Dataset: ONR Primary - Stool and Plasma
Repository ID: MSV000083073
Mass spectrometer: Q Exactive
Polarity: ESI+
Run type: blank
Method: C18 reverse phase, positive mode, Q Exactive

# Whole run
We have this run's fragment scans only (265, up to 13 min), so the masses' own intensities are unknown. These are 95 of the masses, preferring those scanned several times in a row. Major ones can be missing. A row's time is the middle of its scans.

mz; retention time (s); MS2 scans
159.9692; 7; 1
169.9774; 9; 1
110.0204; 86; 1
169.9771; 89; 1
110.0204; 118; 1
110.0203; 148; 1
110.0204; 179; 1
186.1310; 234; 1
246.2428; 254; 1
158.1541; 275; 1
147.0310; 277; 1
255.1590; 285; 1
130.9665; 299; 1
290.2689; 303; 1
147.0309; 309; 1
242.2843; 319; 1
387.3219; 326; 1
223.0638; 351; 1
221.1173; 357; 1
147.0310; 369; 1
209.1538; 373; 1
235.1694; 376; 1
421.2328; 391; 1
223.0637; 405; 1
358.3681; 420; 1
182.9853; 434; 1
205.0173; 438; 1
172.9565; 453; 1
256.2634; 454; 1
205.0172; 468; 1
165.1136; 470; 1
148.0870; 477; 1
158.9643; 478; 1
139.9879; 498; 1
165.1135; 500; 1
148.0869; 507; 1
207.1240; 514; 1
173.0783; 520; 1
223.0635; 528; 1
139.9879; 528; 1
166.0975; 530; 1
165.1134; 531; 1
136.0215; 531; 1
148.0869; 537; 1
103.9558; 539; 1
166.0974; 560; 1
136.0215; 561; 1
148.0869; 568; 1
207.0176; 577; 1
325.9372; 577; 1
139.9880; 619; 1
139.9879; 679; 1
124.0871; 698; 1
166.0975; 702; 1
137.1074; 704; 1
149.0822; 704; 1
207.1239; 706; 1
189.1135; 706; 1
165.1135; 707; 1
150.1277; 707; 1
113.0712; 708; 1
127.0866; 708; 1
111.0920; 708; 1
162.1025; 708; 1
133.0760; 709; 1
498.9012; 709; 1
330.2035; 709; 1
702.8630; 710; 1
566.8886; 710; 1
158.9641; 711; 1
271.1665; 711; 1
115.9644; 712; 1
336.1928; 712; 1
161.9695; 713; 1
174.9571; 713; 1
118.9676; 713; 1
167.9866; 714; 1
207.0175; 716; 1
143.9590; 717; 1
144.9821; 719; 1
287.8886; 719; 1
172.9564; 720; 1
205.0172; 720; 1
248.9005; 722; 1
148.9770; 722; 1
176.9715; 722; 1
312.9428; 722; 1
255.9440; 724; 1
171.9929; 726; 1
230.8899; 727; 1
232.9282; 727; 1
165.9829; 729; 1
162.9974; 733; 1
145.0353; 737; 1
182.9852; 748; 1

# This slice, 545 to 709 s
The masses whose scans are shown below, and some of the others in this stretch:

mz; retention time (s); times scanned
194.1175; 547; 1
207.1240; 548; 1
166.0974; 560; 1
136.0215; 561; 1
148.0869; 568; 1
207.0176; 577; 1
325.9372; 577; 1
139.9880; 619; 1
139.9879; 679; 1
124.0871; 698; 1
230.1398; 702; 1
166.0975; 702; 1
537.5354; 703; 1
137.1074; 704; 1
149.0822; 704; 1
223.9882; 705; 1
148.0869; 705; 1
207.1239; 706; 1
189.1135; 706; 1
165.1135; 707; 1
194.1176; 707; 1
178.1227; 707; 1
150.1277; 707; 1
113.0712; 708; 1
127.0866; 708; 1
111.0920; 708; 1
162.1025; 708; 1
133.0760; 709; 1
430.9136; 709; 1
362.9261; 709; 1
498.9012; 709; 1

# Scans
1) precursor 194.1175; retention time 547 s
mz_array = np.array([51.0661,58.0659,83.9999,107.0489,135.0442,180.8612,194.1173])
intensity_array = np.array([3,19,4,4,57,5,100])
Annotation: Tentatively (4-carboxyphenyl)methyl-trimethylazanium, C[N+](C)(C)Cc1ccc(C(=O)O)cc1 (C11H16NO2, [M]+). Estimated probability 0.57.
Peak assignments:
58.0659 C3H8N+
107.0489 C7H7O+ (C4H9NO lost)
135.0442 C8H7O2+ (C3H9N lost)
194.1173 precursor
Candidates for C11H16NO2 [M]+, with the chance of each:
(4-carboxyphenyl)methyl-trimethylazanium, C[N+](C)(C)Cc1ccc(C(=O)O)cc1, p=57%
(3-carboxyphenyl)methyl-trimethylazanium, C[N+](C)(C)Cc1cccc(C(=O)O)c1, p=6%
none of these, p=37%

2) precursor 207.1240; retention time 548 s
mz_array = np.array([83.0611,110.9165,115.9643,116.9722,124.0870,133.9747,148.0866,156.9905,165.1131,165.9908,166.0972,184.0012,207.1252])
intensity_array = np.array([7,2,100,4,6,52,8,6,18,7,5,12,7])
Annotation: Ion formula C10H15N4O+; adduct and structure open. This scan alone may not settle the call. Some main peaks are unassigned, so the spectrum may be mixed.

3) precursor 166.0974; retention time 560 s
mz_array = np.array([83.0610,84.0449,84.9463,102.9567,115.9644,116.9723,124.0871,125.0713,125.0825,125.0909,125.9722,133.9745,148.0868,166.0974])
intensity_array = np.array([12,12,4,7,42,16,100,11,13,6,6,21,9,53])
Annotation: C8H12N3O+; most likely C8H11N3O as [M+H]+. No structure assigned. This scan alone may not settle the call. Estimated probability 0.88.
Peak assignments:
83.0610 C4H7N2+ (C4H5NO lost)
84.0449 C4H6NO+ (C4H6N2 lost)
124.0871 C6H10N3+ (C2H2O lost)
125.0713 C6H9N2O+ (C2H3N lost)
148.0868 C8H10N3+ (H2O lost)
166.0974 precursor

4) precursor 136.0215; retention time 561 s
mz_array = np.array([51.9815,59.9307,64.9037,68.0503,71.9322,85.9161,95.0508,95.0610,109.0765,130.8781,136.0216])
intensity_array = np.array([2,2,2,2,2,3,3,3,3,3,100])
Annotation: Tentative composition C7H6NS+. This scan alone may not settle the call.

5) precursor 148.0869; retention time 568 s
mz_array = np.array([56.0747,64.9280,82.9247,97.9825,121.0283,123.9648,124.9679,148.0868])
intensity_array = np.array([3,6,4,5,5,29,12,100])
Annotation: Tentative composition C8H10N3+. This scan alone may not settle the call.

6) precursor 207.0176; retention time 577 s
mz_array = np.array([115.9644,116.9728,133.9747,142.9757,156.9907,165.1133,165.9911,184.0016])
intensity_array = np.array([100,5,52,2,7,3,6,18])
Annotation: Likely inorganic or metal-containing ion. This scan alone may not settle the call. Estimated probability 0.78.

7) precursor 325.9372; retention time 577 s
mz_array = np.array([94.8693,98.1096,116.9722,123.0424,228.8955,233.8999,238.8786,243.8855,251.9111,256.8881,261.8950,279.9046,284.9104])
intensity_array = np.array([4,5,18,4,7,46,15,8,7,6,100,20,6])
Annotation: Likely inorganic or metal-containing ion. Estimated probability 0.80.

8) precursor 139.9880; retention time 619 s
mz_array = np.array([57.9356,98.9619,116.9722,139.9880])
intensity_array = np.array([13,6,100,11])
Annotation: Likely inorganic or metal-containing ion. Estimated probability 0.80.

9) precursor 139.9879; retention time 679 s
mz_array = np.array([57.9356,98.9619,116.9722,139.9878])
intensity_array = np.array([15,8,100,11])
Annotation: Likely inorganic or metal-containing ion. Estimated probability 0.80.

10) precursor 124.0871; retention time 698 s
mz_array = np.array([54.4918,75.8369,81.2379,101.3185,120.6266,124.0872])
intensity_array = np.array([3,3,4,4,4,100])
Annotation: Ion formula C6H10N3+; adduct and structure open. This scan alone may not settle the call.

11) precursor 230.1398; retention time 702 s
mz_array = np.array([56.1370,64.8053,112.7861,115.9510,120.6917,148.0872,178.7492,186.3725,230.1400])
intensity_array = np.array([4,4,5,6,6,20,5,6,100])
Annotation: Tentative composition C12H16N5+. This scan alone may not settle the call.

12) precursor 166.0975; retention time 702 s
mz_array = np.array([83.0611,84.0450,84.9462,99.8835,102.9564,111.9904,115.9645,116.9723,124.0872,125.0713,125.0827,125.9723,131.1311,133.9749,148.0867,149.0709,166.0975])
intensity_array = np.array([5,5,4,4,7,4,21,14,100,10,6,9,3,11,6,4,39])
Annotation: C8H12N3O+; most likely C8H11N3O as [M+H]+. No structure assigned. This scan alone may not settle the call. Estimated probability 0.84.
Peak assignments:
83.0611 C4H7N2+ (C4H5NO lost)
84.0450 C4H6NO+ (C4H6N2 lost)
124.0872 C6H10N3+ (C2H2O lost)
125.0713 C6H9N2O+ (C2H3N lost)
148.0867 C8H10N3+ (H2O lost)
149.0709 C8H9N2O+ (NH3 lost)
166.0975 precursor
Candidates for C8H11N3O [M+H]+, with the chance of each:
N-(4,6-dimethylpyrimidin-2-yl)acetamide, CC(=O)Nc1nc(C)cc(C)n1, p=6%
N-(2,6-dimethylpyrimidin-4-yl)acetamide, CC(=O)Nc1cc(C)nc(C)n1 (in silico), p=3%
1-(4,6-dimethyl-1,3,5-triazin-2-yl)propan-2-one, CC(=O)Cc1nc(C)nc(C)n1, p=3%
none of these, p=88%

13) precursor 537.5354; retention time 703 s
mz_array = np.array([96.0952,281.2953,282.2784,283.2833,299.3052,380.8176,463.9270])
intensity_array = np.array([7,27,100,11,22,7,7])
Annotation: Ion formula C34H69N2O2+; adduct and structure open.

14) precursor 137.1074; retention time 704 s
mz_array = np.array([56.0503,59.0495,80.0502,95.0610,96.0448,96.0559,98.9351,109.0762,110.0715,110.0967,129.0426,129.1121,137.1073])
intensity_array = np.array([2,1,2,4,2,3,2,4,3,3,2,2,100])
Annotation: C8H13N2+; most likely C8H12N2 as [M+H]+. No structure assigned.

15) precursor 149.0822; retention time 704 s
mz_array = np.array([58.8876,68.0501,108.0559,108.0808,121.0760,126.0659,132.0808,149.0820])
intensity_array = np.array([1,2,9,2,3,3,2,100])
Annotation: Ion formula C7H9N4+; adduct and structure open.

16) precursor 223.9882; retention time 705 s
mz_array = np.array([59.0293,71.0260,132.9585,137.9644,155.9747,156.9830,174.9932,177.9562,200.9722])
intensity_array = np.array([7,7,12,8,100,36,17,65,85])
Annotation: Likely inorganic or metal-containing ion. Estimated probability 0.80.

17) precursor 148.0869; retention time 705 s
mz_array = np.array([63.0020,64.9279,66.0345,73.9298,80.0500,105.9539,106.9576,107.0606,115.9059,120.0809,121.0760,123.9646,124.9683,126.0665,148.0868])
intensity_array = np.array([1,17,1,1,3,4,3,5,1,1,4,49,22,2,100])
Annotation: Tentative composition C8H10N3+.

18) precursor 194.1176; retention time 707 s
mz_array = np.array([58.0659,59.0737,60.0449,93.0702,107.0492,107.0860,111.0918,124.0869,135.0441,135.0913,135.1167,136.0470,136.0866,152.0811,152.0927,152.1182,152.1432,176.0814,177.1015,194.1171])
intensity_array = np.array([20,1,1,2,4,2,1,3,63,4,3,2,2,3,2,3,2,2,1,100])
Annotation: Tentatively (4-carboxyphenyl)methyl-trimethylazanium, C[N+](C)(C)Cc1ccc(C(=O)O)cc1 (C11H16NO2, [M]+). Estimated probability 0.54.
Peak assignments:
58.0659 C3H8N+
107.0492 C7H7O+ (C4H9NO lost)
135.0441 C8H7O2+ (C3H9N lost)
135.1167 C10H15+ (CHNO2 lost)
194.1171 precursor
Candidates for C11H16NO2 [M]+, with the chance of each:
(4-carboxyphenyl)methyl-trimethylazanium, C[N+](C)(C)Cc1ccc(C(=O)O)cc1, p=54%
(3-carboxyphenyl)methyl-trimethylazanium, C[N+](C)(C)Cc1cccc(C(=O)O)c1, p=6%
none of these, p=40%

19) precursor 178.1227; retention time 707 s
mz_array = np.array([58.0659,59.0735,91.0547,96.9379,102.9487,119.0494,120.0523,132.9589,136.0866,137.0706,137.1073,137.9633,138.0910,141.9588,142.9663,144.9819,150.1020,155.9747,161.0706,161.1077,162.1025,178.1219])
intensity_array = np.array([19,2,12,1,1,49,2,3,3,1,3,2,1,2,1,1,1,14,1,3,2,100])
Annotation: C11H16NO+; most likely C11H16NO as [M]+. No structure assigned. Estimated probability 0.87.
Peak assignments:
58.0659 C3H8N+
91.0547 C7H7+ (C4H9NO lost)
119.0494 C8H7O+ (C3H9N lost)
178.1219 precursor
Candidates for C11H16NO [M]+, with the chance of each:
trimethyl(phenacyl)azanium, C[N+](C)(C)CC(=O)c1ccccc1, p=15%
(2-formylphenyl)methyl-trimethylazanium, C[N+](C)(C)Cc1ccccc1C=O, p=13%
(4-formylphenyl)methyl-trimethylazanium, C[N+](C)(C)Cc1ccc(C=O)cc1, p=4%
none of these, p=68%

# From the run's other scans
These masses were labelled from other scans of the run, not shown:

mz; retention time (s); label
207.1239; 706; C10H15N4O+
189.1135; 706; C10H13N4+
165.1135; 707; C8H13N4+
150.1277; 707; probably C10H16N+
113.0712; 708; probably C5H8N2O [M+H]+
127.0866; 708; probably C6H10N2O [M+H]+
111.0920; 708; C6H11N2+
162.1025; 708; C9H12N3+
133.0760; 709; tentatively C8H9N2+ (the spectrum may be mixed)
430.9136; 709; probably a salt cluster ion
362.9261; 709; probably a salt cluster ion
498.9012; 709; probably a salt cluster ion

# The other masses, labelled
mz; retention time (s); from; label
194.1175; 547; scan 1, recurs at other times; tentatively (4-carboxyphenyl)methyl-trimethylazanium, C11H16NO2 [M]+, usually a lab contaminant (perhaps background, or a peak's tail)
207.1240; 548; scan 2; probably C10H15N4O+ (the spectrum may be mixed)
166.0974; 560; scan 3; probably C8H11N3O [M+H]+
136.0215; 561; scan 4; tentatively C7H6NS+
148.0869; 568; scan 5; tentatively C8H10N3+
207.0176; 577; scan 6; probably an inorganic or metal-containing ion
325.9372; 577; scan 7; probably an inorganic or metal-containing ion
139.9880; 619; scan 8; probably an inorganic or metal-containing ion
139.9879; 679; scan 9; probably an inorganic or metal-containing ion
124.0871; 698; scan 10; probably C6H10N3+
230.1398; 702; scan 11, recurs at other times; tentatively C12H16N5+ (perhaps background, or a peak's tail)
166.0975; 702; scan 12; probably C8H11N3O [M+H]+
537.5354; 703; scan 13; probably C34H69N2O2+
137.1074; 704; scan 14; probably C8H12N2 [M+H]+
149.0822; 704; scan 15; probably C7H9N4+
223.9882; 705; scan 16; probably an inorganic or metal-containing ion
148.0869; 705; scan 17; tentatively C8H10N3+
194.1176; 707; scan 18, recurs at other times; tentatively (4-carboxyphenyl)methyl-trimethylazanium, C11H16NO2 [M]+, usually a lab contaminant (perhaps background, or a peak's tail)
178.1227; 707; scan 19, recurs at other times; probably C11H16NO [M]+ (perhaps background, or a peak's tail)